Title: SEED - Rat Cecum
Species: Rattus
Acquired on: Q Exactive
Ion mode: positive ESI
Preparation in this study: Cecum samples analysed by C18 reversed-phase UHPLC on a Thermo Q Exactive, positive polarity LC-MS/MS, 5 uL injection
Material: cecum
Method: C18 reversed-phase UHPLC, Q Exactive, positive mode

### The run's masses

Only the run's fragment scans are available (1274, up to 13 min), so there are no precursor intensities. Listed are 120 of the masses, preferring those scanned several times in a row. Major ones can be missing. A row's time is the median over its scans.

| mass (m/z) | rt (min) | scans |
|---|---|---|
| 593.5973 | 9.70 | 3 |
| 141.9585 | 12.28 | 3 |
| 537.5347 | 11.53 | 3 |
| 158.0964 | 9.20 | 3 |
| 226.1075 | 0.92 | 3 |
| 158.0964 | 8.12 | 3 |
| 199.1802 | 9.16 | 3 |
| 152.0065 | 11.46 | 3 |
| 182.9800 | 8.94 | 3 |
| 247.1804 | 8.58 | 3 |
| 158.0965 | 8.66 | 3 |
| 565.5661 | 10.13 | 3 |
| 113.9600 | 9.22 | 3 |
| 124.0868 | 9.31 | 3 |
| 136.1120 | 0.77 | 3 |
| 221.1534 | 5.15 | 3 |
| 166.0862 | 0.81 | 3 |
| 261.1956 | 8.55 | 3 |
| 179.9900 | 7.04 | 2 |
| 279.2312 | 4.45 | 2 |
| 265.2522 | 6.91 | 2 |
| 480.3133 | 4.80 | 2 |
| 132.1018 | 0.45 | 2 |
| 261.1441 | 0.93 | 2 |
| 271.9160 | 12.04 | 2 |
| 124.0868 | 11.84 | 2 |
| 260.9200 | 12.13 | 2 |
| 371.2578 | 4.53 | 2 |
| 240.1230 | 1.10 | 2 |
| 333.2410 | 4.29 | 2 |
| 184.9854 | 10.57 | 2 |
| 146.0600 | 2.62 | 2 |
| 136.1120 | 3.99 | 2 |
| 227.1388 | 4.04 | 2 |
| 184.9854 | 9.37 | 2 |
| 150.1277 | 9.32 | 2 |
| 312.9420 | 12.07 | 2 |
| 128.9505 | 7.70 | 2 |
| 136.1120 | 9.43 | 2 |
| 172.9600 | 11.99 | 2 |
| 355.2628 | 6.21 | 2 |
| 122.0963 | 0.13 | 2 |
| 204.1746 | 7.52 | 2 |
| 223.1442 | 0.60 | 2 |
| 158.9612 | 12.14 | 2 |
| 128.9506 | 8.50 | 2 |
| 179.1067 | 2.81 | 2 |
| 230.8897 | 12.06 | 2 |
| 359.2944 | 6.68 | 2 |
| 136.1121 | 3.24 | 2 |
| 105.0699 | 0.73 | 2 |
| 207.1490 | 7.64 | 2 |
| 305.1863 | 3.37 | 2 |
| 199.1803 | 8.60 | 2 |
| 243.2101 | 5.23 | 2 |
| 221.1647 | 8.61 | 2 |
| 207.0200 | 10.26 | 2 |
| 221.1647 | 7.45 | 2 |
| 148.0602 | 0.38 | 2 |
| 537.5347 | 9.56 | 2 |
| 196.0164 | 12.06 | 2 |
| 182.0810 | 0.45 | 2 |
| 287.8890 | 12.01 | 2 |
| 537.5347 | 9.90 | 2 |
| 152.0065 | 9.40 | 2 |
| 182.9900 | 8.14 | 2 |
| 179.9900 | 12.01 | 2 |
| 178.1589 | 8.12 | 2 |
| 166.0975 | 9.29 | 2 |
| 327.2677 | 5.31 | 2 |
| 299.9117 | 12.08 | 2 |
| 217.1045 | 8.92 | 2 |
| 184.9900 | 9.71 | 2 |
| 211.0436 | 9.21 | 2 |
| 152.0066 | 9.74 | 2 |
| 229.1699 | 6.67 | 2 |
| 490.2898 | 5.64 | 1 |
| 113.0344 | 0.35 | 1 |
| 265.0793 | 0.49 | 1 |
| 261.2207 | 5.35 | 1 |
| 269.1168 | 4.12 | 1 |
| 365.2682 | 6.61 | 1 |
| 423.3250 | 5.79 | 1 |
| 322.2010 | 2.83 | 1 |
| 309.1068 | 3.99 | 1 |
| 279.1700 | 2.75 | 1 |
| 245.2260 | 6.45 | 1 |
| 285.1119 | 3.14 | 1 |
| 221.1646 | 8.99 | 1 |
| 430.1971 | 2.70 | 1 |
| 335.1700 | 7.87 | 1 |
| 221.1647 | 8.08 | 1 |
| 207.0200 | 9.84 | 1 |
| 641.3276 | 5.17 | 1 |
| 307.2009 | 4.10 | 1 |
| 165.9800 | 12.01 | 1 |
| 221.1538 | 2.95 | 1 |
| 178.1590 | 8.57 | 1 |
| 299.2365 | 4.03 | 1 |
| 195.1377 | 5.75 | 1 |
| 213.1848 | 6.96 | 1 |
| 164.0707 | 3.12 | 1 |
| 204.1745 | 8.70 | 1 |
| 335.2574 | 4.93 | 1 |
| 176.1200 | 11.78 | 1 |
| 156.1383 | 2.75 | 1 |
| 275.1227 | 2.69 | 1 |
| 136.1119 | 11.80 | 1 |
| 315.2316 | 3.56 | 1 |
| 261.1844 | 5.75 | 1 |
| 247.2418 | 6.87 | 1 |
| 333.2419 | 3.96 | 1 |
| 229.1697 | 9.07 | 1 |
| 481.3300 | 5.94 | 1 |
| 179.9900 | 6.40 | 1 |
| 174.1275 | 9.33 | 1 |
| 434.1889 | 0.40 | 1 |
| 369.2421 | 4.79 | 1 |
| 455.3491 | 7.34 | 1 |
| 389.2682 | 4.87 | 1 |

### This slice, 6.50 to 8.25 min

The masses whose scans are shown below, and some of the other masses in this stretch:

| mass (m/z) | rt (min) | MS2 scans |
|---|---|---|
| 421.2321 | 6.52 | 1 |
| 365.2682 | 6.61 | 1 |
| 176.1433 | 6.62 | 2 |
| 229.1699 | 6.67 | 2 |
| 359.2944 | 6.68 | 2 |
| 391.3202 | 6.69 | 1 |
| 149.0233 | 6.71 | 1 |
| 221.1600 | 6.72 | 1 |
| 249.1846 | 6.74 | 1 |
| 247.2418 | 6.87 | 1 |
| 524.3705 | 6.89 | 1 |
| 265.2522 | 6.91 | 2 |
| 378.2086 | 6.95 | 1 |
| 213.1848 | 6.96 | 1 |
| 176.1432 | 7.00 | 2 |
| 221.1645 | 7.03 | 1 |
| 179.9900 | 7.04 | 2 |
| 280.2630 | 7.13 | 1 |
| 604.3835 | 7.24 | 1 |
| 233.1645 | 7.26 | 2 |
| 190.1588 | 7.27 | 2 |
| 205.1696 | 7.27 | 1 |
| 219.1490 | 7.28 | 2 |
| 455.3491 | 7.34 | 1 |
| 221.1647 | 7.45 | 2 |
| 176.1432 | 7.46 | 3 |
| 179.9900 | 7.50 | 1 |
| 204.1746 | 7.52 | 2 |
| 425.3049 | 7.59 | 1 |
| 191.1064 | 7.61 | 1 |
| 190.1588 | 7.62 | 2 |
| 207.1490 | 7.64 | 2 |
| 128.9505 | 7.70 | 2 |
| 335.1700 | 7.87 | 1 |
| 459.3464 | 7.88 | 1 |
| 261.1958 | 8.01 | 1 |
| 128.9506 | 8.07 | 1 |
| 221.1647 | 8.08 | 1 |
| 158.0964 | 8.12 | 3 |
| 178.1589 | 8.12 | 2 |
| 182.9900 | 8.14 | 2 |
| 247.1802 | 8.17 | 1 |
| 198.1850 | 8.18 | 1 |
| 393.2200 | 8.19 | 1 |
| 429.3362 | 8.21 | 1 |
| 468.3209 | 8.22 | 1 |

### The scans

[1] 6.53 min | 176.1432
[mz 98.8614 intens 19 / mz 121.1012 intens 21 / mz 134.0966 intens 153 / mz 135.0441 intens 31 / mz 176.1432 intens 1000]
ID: Composition C12H18N+; not identified further.
Peak assignments: 176.1432 C12H18N+ (precursor); 134.0966 C9H12N+ (C3H6 lost); 121.1012 C9H13+ (C3H5N lost)

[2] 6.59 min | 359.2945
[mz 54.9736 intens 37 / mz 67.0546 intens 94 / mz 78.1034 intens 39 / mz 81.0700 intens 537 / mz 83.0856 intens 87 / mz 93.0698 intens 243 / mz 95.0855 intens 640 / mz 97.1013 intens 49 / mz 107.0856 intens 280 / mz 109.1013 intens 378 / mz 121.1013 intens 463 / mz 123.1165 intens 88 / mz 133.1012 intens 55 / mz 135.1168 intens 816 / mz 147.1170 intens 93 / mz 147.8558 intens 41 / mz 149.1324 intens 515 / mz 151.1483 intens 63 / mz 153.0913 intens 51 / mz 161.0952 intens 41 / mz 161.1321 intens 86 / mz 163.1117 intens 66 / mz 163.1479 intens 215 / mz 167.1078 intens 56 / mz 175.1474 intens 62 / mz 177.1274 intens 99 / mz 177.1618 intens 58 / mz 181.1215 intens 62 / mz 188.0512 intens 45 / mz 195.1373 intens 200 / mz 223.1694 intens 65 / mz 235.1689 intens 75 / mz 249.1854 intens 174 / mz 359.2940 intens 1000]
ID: [M+H-H2O]+, C24H40O3, CC(CCC(=O)O)C1CCC2C3CCC4CC(O)CCC4(C)C3CCC12C, Lithocholic acid [level 2].
Peak assignments: 359.2940 C24H39O2+ (precursor); 249.1854 C16H25O2+ (C8H14 lost); 235.1689 C15H23O2+ (C9H16 lost); 195.1373 C12H19O2+ (C12H20 lost); 181.1215 C11H17O2+ (C13H22 lost); 177.1274 C12H17O+ (C12H22O lost); 175.1474 C13H19+ (C11H20O2 lost); 163.1479 C12H19+ (C12H20O2 lost); 163.1117 C11H15O+ (C13H24O lost); 161.1321 C12H17+ (C12H22O2 lost); 153.0913 C9H13O2+; 151.1483 C11H19+; 149.1324 C11H17+; 147.1170 C11H15+; 135.1168 C10H15+; 133.1012 C10H13+; 123.1165 C9H15+; 121.1013 C9H13+; 109.1013 C8H13+; 107.0856 C8H11+; 97.1013 C7H13+; 95.0855 C7H11+; 93.0698 C7H9+; 83.0856 C6H11+; 81.0700 C6H9+; 67.0546 C5H7+

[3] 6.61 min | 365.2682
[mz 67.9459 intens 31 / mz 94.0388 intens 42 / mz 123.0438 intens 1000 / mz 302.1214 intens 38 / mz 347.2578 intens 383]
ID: Composition C22H37O4+; not identified further.
Peak assignments: 347.2578 C22H35O3+ (H2O lost); 123.0438 C7H7O2+
Possible structures for C22H36O4 [M+H]+ (probability): 2,4-dihydroxy-6-pentadecylbenzoic acid, CCCCCCCCCCCCCCCc1cc(O)cc(O)c1C(=O)O (7%); O=C(CCCCCCCCCCCO)CCCCc1ccc(O)c(O)c1 (in silico) (3%); none of these (90%)

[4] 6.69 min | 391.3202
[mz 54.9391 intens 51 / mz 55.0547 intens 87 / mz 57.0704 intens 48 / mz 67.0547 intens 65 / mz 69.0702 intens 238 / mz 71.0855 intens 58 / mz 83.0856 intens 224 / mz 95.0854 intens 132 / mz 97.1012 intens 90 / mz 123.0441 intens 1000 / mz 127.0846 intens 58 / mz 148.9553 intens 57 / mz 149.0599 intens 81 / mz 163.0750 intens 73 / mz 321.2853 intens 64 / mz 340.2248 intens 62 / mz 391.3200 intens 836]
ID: Composition C25H43O3+; not identified further.
Peak assignments: 391.3200 C25H43O3+ (precursor); 163.0750 C10H11O2+; 149.0599 C9H9O2+; 123.0441 C7H7O2+; 97.1012 C7H13+; 95.0854 C7H11+; 83.0856 C6H11+; 71.0855 C5H11+; 69.0702 C5H9+; 67.0547 C5H7+; 57.0704 C4H9+; 55.0547 C4H7+
Possible structures for C25H42O3 [M+H]+ (probability): 1-(3,5-dihydroxyphenyl)nonadecan-2-one, CCCCCCCCCCCCCCCCCC(=O)Cc1cc(O)cc(O)c1 (10%); OCCCCCCCCCCC=CCCCCCCCc1cc(O)cc(O)c1 (in silico) (3%); none of these (87%)

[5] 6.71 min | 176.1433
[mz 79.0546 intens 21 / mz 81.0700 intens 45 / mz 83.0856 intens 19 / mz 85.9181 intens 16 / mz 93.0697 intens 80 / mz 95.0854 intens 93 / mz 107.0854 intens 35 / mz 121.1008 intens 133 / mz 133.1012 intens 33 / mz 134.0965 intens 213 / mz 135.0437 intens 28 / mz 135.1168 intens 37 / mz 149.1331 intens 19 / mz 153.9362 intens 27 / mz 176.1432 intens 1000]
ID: Composition C12H18N+; not identified further.
Peak assignments: 176.1432 C12H18N+ (precursor); 149.1331 C11H17+ (HCN lost); 135.1168 C10H15+ (C2H3N lost); 134.0965 C9H12N+ (C3H6 lost); 133.1012 C10H13+ (C2H5N lost); 121.1008 C9H13+ (C3H5N lost); 107.0854 C8H11+ (C4H7N lost); 95.0854 C7H11+ (C5H7N lost); 93.0697 C7H9+ (C5H9N lost); 83.0856 C6H11+ (C6H7N lost); 81.0700 C6H9+ (C6H9N lost); 79.0546 C6H7+ (C6H11N lost)

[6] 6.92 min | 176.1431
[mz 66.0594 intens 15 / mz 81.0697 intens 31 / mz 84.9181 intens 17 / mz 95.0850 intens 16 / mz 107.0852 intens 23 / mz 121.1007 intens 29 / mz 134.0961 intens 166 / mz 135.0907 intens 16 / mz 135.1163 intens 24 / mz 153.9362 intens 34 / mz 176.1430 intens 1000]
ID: Composition C12H18N+; not identified further.
Peak assignments: 176.1430 C12H18N+ (precursor); 135.1163 C10H15+ (C2H3N lost); 134.0961 C9H12N+ (C3H6 lost); 121.1007 C9H13+ (C3H5N lost); 107.0852 C8H11+ (C4H7N lost); 95.0850 C7H11+ (C5H7N lost); 81.0697 C6H9+ (C6H9N lost)

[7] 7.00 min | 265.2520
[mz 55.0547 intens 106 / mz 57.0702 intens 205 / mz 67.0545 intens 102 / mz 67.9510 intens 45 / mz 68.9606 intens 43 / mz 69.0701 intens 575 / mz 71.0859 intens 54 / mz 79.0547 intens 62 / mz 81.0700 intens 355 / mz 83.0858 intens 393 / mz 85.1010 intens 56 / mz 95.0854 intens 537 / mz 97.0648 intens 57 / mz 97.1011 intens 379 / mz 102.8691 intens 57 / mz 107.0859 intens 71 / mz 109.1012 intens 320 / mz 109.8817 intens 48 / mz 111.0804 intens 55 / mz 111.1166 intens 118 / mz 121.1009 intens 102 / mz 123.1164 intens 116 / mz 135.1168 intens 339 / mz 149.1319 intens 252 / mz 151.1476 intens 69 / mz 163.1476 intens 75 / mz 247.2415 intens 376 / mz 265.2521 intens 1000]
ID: Lipid FA 18:1 (C18H34O2, [M+H-H2O]+), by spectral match.
Peak assignments: 265.2521 C18H33O+ (precursor); 247.2415 C18H31+ (H2O lost); 163.1476 C12H19+ (C6H14O lost); 151.1476 C11H19+ (C7H14O lost); 149.1319 C11H17+ (C7H16O lost); 135.1168 C10H15+ (C8H18O lost); 123.1164 C9H15+ (C9H18O lost); 121.1009 C9H13+ (C9H20O lost); 111.1166 C8H15+ (C10H18O lost); 111.0804 C7H11O+ (C11H22 lost); 109.1012 C8H13+ (C10H20O lost); 107.0859 C8H11+ (C10H22O lost); 97.1011 C7H13+ (C11H20O lost); 97.0648 C6H9O+ (C12H24 lost); 95.0854 C7H11+ (C11H22O lost); 85.1010 C6H13+ (C12H20O lost); 83.0858 C6H11+ (C12H22O lost); 81.0700 C6H9+ (C12H24O lost); 79.0547 C6H7+ (C12H26O lost); 71.0859 C5H11+ (C13H22O lost); 69.0701 C5H9+ (C13H24O lost); 67.0545 C5H7+ (C13H26O lost); 57.0702 C4H9+; 55.0547 C4H7+

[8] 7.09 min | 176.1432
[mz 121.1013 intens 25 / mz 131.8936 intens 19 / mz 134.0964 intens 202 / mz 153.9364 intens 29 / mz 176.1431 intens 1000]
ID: Composition C12H18N+; not identified further.
Peak assignments: 176.1431 C12H18N+ (precursor); 134.0964 C9H12N+ (C3H6 lost); 121.1013 C9H13+ (C3H5N lost)

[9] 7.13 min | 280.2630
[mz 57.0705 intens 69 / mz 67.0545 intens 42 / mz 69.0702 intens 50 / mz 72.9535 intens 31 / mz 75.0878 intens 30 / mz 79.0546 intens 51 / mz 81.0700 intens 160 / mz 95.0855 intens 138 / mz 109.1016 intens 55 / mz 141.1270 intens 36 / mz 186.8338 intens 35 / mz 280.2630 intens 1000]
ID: Composition C18H34NO+; not identified further.
Peak assignments: 280.2630 C18H34NO+ (precursor); 141.1270 C9H17O+ (C9H17N lost); 109.1016 C8H13+ (C10H21NO lost); 95.0855 C7H11+ (C11H23NO lost); 81.0700 C6H9+ (C12H25NO lost); 79.0546 C6H7+; 69.0702 C5H9+; 67.0545 C5H7+; 57.0705 C4H9+

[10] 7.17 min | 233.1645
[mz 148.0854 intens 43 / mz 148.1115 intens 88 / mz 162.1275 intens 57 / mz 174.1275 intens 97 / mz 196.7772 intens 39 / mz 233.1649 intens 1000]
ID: Composition C14H21N2O+; not identified further.
Peak assignments: 233.1649 C14H21N2O+ (precursor); 174.1275 C12H16N+ (C2H5NO lost); 162.1275 C11H16N+ (C3H5NO lost); 148.1115 C10H14N+ (C4H7NO lost)

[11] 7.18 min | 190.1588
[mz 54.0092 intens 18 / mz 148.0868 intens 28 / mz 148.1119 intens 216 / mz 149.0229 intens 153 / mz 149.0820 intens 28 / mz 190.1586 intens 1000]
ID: Composition C13H20N+; not identified further.
Peak assignments: 190.1586 C13H20N+ (precursor); 148.1119 C10H14N+ (C3H6 lost)
Possible structures for C13H19N [M+H]+ (probability): 3,3-dimethyl-6-propan-2-yl-1,2-dihydroindole, CC(C)c1ccc2c(c1)NCC2(C)C (4%); 2-methyl-8-propan-2-yl-1,2,3,4-tetrahydroquinoline, CC1CCc2cccc(C(C)C)c2N1 (4%); 3,3-dimethyl-7-propan-2-yl-1,2-dihydroindole, CC(C)c1cccc2c1NCC2(C)C (4%); none of these (88%)

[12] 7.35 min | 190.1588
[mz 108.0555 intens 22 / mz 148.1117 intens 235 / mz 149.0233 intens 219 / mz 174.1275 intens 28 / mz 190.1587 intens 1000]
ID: Composition C13H20N+; not identified further.
Peak assignments: 190.1587 C13H20N+ (precursor); 174.1275 C12H16N+ (CH4 lost); 148.1117 C10H14N+ (C3H6 lost)
Possible structures for C13H19N [M+H]+ (probability): 3,3-dimethyl-6-propan-2-yl-1,2-dihydroindole, CC(C)c1ccc2c(c1)NCC2(C)C (4%); 2-methyl-8-propan-2-yl-1,2,3,4-tetrahydroquinoline, CC1CCc2cccc(C(C)C)c2N1 (4%); 3,3-dimethyl-7-propan-2-yl-1,2-dihydroindole, CC(C)c1cccc2c1NCC2(C)C (4%); none of these (88%)

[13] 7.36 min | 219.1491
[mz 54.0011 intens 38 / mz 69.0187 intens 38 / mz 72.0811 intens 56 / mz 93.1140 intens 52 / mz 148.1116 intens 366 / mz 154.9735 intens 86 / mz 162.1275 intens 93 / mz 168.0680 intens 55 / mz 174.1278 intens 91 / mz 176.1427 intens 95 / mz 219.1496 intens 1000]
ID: C13H19N2O+; most likely C13H18N2O as [M+H]+. No structure assigned.
Peak assignments: 219.1496 C13H19N2O+ (precursor); 176.1427 C12H18N+ (HNCO lost); 174.1278 C12H16N+ (CH3NO lost); 162.1275 C11H16N+ (C2H3NO lost); 148.1116 C10H14N+ (C3H5NO lost); 72.0811 C4H10N+ (C9H9NO lost)

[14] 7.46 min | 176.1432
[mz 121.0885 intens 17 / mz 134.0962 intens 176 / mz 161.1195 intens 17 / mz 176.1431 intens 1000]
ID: Composition C12H18N+; not identified further.
Peak assignments: 176.1431 C12H18N+ (precursor); 134.0962 C9H12N+ (C3H6 lost)

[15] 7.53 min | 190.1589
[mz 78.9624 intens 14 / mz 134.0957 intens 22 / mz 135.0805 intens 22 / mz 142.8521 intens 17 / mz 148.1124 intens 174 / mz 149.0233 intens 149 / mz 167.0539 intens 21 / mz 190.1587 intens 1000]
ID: Composition C13H20N+; not identified further.
Peak assignments: 190.1587 C13H20N+ (precursor); 148.1124 C10H14N+ (C3H6 lost); 134.0957 C9H12N+ (C4H8 lost)

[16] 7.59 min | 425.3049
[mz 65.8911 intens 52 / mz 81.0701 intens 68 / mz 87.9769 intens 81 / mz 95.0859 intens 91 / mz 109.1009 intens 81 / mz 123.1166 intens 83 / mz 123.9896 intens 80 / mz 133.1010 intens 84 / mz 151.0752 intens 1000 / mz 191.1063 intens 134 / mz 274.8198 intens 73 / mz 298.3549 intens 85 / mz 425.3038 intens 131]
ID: Composition C28H41O3+; not identified further.
Peak assignments: 425.3038 C28H41O3+ (precursor); 191.1063 C12H15O2+; 151.0752 C9H11O2+; 133.1010 C10H13+; 123.1166 C9H15+; 109.1009 C8H13+; 95.0859 C7H11+; 81.0701 C6H9+

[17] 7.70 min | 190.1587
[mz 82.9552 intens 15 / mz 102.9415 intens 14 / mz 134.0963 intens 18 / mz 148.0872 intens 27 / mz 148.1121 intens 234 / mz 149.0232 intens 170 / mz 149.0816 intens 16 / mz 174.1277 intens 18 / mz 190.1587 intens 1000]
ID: Composition C13H20N+; not identified further.
Peak assignments: 190.1587 C13H20N+ (precursor); 174.1277 C12H16N+ (CH4 lost); 148.1121 C10H14N+ (C3H6 lost); 134.0963 C9H12N+ (C4H8 lost)

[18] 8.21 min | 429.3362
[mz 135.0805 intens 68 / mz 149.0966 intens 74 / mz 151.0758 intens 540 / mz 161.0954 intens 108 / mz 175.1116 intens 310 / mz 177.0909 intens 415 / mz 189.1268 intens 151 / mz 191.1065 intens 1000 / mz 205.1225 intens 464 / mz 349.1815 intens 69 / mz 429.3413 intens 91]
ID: Composition C28H45O3+; not identified further. Class: Prenol lipids.
Peak assignments: 205.1225 C13H17O2+; 191.1065 C12H15O2+; 189.1268 C13H17O+; 177.0909 C11H13O2+; 175.1116 C12H15O+; 161.0954 C11H13O+; 151.0758 C9H11O2+; 149.0966 C10H13O+; 135.0805 C9H11O+

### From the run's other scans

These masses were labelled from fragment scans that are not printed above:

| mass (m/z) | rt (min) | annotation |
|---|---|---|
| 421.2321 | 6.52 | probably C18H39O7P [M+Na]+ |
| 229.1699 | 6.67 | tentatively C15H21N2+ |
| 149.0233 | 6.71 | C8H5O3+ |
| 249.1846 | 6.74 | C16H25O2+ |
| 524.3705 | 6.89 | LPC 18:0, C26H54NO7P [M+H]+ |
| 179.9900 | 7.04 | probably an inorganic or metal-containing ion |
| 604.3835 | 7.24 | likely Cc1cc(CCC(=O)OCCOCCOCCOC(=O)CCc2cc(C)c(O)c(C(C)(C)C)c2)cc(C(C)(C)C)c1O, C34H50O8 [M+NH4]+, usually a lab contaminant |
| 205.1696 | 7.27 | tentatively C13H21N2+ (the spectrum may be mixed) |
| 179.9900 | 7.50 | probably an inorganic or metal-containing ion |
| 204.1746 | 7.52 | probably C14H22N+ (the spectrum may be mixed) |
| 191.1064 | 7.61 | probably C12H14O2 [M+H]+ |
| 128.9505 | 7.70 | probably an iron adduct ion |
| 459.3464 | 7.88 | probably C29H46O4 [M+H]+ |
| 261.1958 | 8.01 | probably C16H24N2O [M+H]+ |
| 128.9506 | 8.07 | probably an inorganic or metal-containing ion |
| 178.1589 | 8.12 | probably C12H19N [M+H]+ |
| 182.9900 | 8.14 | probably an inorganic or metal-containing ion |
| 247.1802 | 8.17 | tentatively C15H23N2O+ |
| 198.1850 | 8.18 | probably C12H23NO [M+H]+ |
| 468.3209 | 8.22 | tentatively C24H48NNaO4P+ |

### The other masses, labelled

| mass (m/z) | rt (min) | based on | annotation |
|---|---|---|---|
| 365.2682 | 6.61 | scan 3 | C22H37O4+ |
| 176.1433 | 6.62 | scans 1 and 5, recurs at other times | C12H18N+ (perhaps background, or a peak's tail) |
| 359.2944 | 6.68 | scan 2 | putatively Lithocholic acid, C24H40O3 [M+H-H2O]+ |
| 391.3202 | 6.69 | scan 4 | C25H43O3+ |
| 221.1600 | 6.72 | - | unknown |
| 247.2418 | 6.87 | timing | probably [M+H-2H2O]+ of the molecule that gives 265.2522 (putatively FA 18:1) |
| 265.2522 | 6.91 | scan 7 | putatively FA 18:1, C18H34O2 [M+H-H2O]+ |
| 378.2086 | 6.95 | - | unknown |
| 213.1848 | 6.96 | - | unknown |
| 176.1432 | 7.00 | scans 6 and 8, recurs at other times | C12H18N+ (perhaps background, or a peak's tail) |
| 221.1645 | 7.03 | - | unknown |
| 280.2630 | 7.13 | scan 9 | C18H34NO+ |
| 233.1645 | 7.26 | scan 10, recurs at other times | C14H21N2O+ (perhaps background, or a peak's tail) |
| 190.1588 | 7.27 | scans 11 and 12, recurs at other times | C13H20N+ (perhaps background, or a peak's tail) |
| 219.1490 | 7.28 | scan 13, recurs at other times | probably C13H18N2O [M+H]+ (perhaps background, or a peak's tail) |
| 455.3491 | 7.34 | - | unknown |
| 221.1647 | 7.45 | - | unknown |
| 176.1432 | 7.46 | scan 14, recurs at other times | C12H18N+ (perhaps background, or a peak's tail) |
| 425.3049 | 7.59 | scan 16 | C28H41O3+ |
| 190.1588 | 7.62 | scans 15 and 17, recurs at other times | C13H20N+ (perhaps background, or a peak's tail) |
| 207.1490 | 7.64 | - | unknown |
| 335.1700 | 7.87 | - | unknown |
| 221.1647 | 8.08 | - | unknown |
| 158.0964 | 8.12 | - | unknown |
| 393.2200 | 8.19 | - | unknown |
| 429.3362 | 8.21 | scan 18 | C28H45O3+ |

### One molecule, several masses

- At 6.91 min, 2 masses probably come from one molecule, putatively FA 18:1 (C18H34O2): 265.2522 [M+H-H2O]+ and 247.2418 [M+H-2H2O]+.